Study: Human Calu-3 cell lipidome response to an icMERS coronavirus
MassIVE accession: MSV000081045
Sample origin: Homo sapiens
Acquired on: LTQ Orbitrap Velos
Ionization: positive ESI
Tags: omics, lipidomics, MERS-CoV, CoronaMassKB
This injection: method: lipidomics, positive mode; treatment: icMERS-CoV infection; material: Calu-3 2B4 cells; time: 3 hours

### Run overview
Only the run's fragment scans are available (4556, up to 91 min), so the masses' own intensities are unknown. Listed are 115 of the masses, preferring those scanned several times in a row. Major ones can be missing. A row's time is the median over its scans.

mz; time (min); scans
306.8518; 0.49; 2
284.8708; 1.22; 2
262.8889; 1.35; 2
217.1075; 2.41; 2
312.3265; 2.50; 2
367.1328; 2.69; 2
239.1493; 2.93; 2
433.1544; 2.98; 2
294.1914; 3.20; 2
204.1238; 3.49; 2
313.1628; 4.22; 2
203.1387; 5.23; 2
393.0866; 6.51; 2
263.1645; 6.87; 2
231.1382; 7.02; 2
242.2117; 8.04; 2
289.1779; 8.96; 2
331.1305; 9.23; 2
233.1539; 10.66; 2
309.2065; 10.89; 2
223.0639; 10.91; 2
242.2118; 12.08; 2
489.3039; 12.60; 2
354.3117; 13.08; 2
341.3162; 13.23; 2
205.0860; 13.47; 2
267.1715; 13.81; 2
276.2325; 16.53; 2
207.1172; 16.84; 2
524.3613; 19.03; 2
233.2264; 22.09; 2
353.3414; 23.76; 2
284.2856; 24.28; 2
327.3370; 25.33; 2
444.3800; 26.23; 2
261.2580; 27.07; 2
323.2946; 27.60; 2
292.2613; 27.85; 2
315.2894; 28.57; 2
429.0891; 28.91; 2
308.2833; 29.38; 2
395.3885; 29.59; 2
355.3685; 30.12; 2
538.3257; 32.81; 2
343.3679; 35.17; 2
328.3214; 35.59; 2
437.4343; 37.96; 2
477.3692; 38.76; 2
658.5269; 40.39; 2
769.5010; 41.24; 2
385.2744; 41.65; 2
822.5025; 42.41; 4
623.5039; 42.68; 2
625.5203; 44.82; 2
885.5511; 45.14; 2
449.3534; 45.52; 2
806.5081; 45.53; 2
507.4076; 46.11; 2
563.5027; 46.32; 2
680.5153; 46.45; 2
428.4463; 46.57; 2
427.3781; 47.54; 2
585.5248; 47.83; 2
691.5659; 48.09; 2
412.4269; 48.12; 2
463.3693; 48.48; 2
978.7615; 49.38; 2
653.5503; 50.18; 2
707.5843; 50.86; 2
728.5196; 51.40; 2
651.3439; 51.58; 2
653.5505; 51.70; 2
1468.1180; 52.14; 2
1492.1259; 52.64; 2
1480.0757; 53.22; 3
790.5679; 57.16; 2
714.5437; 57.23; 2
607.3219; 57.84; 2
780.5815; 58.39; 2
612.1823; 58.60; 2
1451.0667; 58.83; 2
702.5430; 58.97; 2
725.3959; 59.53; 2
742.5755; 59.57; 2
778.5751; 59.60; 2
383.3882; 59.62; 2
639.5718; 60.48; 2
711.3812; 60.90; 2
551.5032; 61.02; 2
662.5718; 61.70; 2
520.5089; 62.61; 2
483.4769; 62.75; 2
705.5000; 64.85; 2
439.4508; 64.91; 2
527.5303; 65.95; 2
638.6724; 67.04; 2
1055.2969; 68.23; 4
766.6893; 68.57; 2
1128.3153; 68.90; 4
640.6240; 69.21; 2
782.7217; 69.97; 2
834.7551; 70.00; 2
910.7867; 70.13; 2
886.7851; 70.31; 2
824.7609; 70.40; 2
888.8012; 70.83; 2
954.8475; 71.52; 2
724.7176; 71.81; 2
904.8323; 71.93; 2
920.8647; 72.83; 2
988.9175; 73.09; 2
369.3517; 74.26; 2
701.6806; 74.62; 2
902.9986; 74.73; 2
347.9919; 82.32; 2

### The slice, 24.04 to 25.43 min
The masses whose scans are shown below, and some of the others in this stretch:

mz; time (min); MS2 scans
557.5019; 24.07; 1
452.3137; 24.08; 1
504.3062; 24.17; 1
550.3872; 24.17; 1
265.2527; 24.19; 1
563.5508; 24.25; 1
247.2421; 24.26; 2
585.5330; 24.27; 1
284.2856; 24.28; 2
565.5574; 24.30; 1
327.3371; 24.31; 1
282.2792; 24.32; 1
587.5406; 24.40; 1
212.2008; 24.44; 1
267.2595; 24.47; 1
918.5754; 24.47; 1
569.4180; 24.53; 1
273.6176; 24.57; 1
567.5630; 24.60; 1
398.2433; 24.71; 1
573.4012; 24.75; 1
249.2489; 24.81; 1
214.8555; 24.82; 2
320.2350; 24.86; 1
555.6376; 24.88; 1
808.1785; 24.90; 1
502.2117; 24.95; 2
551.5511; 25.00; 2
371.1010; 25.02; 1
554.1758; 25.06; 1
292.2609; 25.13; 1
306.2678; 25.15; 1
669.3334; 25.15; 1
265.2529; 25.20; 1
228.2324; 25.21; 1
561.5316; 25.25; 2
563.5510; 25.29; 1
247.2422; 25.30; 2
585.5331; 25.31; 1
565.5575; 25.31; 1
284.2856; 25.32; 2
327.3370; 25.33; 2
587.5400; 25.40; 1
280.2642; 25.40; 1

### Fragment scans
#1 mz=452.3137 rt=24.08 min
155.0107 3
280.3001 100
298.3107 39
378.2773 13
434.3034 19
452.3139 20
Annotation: A weak lead: LPE O-17:1, C22H46NO6P, [M+H]+. A better scan would help confirm this. (p = 0.59).
Annotated peaks: 280.3001 C19H38N+ (C3H9O6P lost) | 298.3107 C19H40NO+ (C3H7O5P lost) | 378.2773 C19H41NO4P+ (C3H6O2 lost) | 434.3034 C22H45NO5P+ (H2O lost) | 452.3139 precursor

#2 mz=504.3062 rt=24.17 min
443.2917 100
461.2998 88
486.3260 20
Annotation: Probably LPE 18:0, C23H48NO7P, as [M+Na]+. A better scan would help confirm this. (p = 0.85).
Annotated peaks: 443.2917 C22H45NaO5P+ (CH3NO2 lost) | 461.2998 C22H47NaO6P+ (HNCO lost)

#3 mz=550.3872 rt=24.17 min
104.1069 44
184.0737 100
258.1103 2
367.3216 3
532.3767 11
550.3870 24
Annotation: Fragments are those of a lysophosphatidylcholine. Mass fits LPC 20:1, C28H56NO7P, as [M+H]+.
Annotated peaks: 104.1069 C5H14NO+ | 184.0737 C5H15NO4P+ | 532.3767 C28H55NO6P+ (H2O lost) | 550.3870 precursor

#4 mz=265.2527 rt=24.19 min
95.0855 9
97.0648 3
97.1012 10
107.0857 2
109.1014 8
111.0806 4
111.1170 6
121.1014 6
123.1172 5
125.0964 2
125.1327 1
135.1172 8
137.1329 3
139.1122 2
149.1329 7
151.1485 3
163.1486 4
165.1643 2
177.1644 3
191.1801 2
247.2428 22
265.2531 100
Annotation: Ion formula C18H33O+; adduct and structure open. (p = 1.00). Likely class: Fatty Acyls.
Annotated peaks: 95.0855 C7H11+ (C11H22O lost) | 97.0648 C6H9O+ (C12H24 lost) | 97.1012 C7H13+ (C11H20O lost) | 107.0857 C8H11+ (C10H22O lost) | 109.1014 C8H13+ (C10H20O lost) | 111.0806 C7H11O+ (C11H22 lost) | 111.1170 C8H15+ (C10H18O lost) | 121.1014 C9H13+ (C9H20O lost) | 123.1172 C9H15+ (C9H18O lost) | 125.0964 C8H13O+ (C10H20 lost) | 125.1327 C9H17+ (C9H16O lost) | 135.1172 C10H15+ (C8H18O lost) | 137.1329 C10H17+ (C8H16O lost) | 139.1122 C9H15O+ (C9H18 lost) | 149.1329 C11H17+ (C7H16O lost) | 151.1485 C11H19+ (C7H14O lost) | 163.1486 C12H19+ (C6H14O lost) | 165.1643 C12H21+ (C6H12O lost) | 177.1644 C13H21+ (C5H12O lost) | 191.1801 C14H23+ (C4H10O lost) | 247.2428 C18H31+ (H2O lost) | 265.2531 precursor

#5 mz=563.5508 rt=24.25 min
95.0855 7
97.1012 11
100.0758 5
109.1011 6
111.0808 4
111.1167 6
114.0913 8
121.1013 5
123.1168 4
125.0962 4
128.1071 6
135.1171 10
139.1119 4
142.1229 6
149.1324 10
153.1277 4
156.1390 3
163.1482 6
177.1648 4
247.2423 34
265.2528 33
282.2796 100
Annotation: Ion formula C36H71N2O2+; adduct and structure open. (p = 1.00). Likely class: Fatty Acyls.
Annotated peaks: 95.0855 C7H11+ | 97.1012 C7H13+ | 100.0758 C5H10NO+ | 109.1011 C8H13+ | 111.0808 C7H11O+ | 111.1167 C8H15+ | 114.0913 C6H12NO+ | 121.1013 C9H13+ | 128.1071 C7H14NO+ | 135.1171 C10H15+ | 139.1119 C9H15O+ | 142.1229 C8H16NO+ | 149.1324 C11H17+ | 153.1277 C10H17O+ | 163.1482 C12H19+ | 177.1648 C13H21+ | 247.2423 C18H31+ | 265.2528 C18H33O+ | 282.2796 C18H36NO+

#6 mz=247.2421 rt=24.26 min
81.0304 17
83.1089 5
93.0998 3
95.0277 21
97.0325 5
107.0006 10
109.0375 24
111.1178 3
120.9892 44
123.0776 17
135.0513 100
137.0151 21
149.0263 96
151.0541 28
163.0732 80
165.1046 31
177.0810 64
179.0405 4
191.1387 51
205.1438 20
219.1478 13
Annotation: Ion formula C18H31+; adduct and structure open. A better scan would help confirm this. Some main peaks are unassigned, so the spectrum may be mixed.

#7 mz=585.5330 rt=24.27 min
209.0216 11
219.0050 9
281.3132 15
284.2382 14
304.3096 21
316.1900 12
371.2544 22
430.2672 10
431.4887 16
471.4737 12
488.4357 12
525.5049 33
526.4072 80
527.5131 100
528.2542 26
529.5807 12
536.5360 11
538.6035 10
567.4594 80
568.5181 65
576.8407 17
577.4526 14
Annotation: Ion formula C36H70N2NaO2+; adduct and structure open. This ion alone may not settle the call.

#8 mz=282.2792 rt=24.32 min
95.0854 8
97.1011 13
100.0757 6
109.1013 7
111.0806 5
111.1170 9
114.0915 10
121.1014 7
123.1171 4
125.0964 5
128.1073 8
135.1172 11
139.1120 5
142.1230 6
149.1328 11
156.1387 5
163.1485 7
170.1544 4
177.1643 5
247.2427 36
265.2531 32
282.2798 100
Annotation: Ion formula C18H36NO+; adduct and structure open. (p = 1.00). Likely class: Fatty Acyls.
Annotated peaks: 95.0854 C7H11+ (C11H25NO lost) | 97.1011 C7H13+ (C11H23NO lost) | 100.0757 C5H10NO+ (C13H26 lost) | 109.1013 C8H13+ (C10H23NO lost) | 111.0806 C7H11O+ (C11H25N lost) | 111.1170 C8H15+ (C10H21NO lost) | 114.0915 C6H12NO+ (C12H24 lost) | 121.1014 C9H13+ | 123.1171 C9H15+ (C9H21NO lost) | 125.0964 C8H13O+ (C10H23N lost) | 128.1073 C7H14NO+ (C11H22 lost) | 135.1172 C10H15+ | 139.1120 C9H15O+ (C9H21N lost) | 142.1230 C8H16NO+ (C10H20 lost) | 149.1328 C11H17+ | 156.1387 C9H18NO+ (C9H18 lost) | 170.1544 C10H20NO+ (C8H16 lost) | 247.2427 C18H31+ (H2O + NH3 lost) | 265.2531 C18H33O+ (NH3 lost) | 282.2798 precursor

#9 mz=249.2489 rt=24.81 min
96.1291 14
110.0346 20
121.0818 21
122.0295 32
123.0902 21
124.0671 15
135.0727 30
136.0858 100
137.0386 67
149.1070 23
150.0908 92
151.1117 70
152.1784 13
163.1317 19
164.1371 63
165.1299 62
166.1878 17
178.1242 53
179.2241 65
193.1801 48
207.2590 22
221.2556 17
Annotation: Formula: undetermined. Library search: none.

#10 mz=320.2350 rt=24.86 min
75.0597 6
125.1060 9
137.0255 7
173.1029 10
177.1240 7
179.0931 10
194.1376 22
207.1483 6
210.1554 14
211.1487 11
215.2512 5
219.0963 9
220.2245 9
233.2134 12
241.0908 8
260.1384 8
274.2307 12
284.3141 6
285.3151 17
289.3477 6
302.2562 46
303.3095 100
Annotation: Ion formula probably C18H35KNO+. This ion alone may not settle the call.

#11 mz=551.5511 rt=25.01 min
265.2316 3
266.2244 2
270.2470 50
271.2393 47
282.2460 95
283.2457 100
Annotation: Ion formula C35H71N2O2+; adduct and structure open. A better scan would help confirm this. Some main peaks are unassigned, so the spectrum may be mixed.

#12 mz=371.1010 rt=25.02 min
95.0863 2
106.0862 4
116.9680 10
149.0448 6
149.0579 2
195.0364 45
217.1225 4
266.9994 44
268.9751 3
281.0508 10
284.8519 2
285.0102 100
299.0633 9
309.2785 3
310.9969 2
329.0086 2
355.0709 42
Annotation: Likely siloxane background ion. (p = 0.95)

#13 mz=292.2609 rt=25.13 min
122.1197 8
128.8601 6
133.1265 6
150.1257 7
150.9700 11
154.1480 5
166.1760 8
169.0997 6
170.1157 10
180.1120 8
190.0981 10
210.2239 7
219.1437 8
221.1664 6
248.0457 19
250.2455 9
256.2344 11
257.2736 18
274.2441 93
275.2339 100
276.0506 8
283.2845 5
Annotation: Ion formula probably C17H35NNaO+. This ion alone may not settle the call.

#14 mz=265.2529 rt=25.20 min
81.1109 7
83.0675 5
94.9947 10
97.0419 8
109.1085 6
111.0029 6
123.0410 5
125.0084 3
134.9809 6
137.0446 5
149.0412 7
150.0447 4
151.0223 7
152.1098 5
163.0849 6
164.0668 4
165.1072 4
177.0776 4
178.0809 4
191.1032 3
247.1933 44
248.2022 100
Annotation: Ion formula C18H33O+; adduct and structure open. A better scan would help confirm this. Some main peaks are unassigned, so the spectrum may be mixed.

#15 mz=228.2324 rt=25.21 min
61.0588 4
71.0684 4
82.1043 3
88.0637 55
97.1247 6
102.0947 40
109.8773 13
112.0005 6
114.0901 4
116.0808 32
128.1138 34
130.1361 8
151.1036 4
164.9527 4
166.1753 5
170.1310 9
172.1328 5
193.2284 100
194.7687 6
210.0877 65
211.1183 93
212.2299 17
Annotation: Ion formula probably C14H30NO+. A better scan would help confirm this.

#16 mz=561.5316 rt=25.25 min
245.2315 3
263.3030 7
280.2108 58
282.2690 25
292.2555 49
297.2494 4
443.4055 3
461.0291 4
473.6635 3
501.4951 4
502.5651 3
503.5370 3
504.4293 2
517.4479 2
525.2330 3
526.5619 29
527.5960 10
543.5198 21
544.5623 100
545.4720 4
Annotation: Ion formula probably C34H70N2NaO2+. This ion alone may not settle the call. Some main peaks are unassigned, so the spectrum may be mixed.

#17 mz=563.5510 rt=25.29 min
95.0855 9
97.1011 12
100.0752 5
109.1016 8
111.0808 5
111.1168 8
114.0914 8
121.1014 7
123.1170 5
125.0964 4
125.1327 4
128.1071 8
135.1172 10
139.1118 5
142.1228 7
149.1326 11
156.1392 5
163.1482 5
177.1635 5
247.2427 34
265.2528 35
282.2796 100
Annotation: Ion formula C36H71N2O2+; adduct and structure open. (p = 1.00). Likely class: Fatty Acyls.
Annotated peaks: 95.0855 C7H11+ | 97.1011 C7H13+ | 100.0752 C5H10NO+ | 109.1016 C8H13+ | 111.0808 C7H11O+ | 111.1168 C8H15+ | 114.0914 C6H12NO+ | 121.1014 C9H13+ | 123.1170 C9H15+ | 128.1071 C7H14NO+ | 135.1172 C10H15+ | 139.1118 C9H15O+ | 142.1228 C8H16NO+ | 149.1326 C11H17+ | 156.1392 C9H18NO+ | 163.1482 C12H19+ | 177.1635 C13H21+ | 247.2427 C18H31+ | 265.2528 C18H33O+ | 282.2796 C18H36NO+

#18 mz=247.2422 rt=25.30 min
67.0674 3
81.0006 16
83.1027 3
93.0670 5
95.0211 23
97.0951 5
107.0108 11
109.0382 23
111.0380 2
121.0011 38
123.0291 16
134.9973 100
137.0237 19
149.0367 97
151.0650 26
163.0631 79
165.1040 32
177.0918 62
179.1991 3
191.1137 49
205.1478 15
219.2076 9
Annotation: Ion formula C18H31+; adduct and structure open. A better scan would help confirm this. Some main peaks are unassigned, so the spectrum may be mixed.

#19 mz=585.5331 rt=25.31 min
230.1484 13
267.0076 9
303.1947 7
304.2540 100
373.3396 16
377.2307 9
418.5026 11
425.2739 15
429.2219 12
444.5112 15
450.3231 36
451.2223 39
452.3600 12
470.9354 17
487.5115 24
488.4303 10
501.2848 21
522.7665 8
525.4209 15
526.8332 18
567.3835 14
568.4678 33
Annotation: Ion formula C36H70N2NaO2+; adduct and structure open. This ion alone may not settle the call. Some main peaks are unassigned, so the spectrum may be mixed.

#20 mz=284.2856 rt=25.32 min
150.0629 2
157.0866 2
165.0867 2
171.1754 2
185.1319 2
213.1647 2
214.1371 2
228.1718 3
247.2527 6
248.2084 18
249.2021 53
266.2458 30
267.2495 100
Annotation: Ion formula probably C18H36NO+. What was isolated is the M+2 isotope of that ion.

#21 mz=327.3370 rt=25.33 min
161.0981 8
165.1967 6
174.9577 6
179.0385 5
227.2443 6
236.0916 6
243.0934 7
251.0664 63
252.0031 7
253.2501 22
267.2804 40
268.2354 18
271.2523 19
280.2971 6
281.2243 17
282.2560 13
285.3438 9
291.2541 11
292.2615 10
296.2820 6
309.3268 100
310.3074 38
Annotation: Ion formula probably C20H43N2O+.

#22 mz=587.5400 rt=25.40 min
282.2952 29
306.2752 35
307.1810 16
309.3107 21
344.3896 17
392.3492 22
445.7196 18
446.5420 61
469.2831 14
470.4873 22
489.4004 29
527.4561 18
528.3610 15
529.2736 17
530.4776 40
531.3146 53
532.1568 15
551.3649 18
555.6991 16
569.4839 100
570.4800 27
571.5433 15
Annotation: Ion formula probably C39H71O3+. This ion alone may not settle the call. Some main peaks are unassigned, so the spectrum may be mixed.

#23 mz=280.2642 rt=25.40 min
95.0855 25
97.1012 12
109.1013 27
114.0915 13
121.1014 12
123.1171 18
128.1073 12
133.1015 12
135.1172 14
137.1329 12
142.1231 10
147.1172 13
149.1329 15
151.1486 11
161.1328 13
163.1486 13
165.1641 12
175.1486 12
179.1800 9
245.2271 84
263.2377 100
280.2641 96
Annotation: Probably FA 18:2 amide, C18H33NO, as [M+H]+. (p = 0.74).
Annotated peaks: 95.0855 C7H11+ (C11H23NO lost) | 97.1012 C7H13+ (C11H21NO lost) | 109.1013 C8H13+ (C10H21NO lost) | 114.0915 C6H12NO+ (C12H22 lost) | 121.1014 C9H13+ (C9H21NO lost) | 123.1171 C9H15+ (C9H19NO lost) | 128.1073 C7H14NO+ (C11H20 lost) | 133.1015 C10H13+ | 135.1172 C10H15+ (C8H19NO lost) | 137.1329 C10H17+ (C8H17NO lost) | 142.1231 C8H16NO+ (C10H18 lost) | 147.1172 C11H15+ | 149.1329 C11H17+ (C7H17NO lost) | 151.1486 C11H19+ (C7H15NO lost) | 163.1486 C12H19+ (C6H15NO lost) | 165.1641 C12H21+ (C6H13NO lost) | 179.1800 C13H23+ (C5H11NO lost) | 245.2271 C18H29+ (H2O + NH3 lost) | 263.2377 C18H31O+ (NH3 lost) | 280.2641 precursor

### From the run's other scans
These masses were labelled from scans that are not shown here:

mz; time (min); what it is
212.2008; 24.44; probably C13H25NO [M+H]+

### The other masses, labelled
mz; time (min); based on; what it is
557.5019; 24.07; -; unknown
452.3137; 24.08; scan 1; tentatively LPE O-17:1, C22H46NO6P [M+H]+
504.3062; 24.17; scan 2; likely LPE 18:0, C23H48NO7P [M+Na]+
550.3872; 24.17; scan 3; LPC 20:1, C28H56NO7P [M+H]+
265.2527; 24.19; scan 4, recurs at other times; C18H33O+ (perhaps background, or a peak's tail)
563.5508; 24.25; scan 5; C36H71N2O2+
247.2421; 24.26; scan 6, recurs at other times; probably C18H31+ (the spectrum may be mixed) (perhaps background, or a peak's tail)
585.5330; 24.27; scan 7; probably C36H70N2NaO2+
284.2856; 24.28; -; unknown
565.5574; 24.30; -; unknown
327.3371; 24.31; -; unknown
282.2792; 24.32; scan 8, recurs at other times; C18H36NO+ (perhaps background, or a peak's tail)
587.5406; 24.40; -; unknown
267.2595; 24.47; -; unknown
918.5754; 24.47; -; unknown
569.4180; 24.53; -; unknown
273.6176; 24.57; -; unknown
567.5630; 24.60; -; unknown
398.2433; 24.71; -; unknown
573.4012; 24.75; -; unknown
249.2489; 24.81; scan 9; unknown
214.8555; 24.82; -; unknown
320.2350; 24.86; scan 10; tentatively C18H35KNO+
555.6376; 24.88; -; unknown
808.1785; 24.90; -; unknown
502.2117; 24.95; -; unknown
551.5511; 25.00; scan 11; probably C35H71N2O2+ (the spectrum may be mixed)
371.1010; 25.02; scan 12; probably a siloxane background ion
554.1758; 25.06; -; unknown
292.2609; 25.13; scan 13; tentatively C17H35NNaO+
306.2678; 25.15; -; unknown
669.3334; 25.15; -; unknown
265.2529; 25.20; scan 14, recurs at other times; probably C18H33O+ (the spectrum may be mixed) (perhaps background, or a peak's tail)
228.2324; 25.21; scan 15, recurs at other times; tentatively C14H30NO+ (perhaps background, or a peak's tail)
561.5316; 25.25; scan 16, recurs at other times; tentatively C34H70N2NaO2+ (the spectrum may be mixed) (perhaps background, or a peak's tail)
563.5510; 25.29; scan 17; C36H71N2O2+
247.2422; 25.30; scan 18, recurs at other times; probably C18H31+ (the spectrum may be mixed) (perhaps background, or a peak's tail)
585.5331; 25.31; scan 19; probably C36H70N2NaO2+ (the spectrum may be mixed)
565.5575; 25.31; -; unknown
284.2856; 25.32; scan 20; perhaps an isotope peak of C18H36NO+
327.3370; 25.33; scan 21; tentatively C20H43N2O+
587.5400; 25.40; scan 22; tentatively C39H71O3+ (the spectrum may be mixed)
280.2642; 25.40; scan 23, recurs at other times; likely FA 18:2 amide, C18H33NO [M+H]+ (perhaps background, or a peak's tail)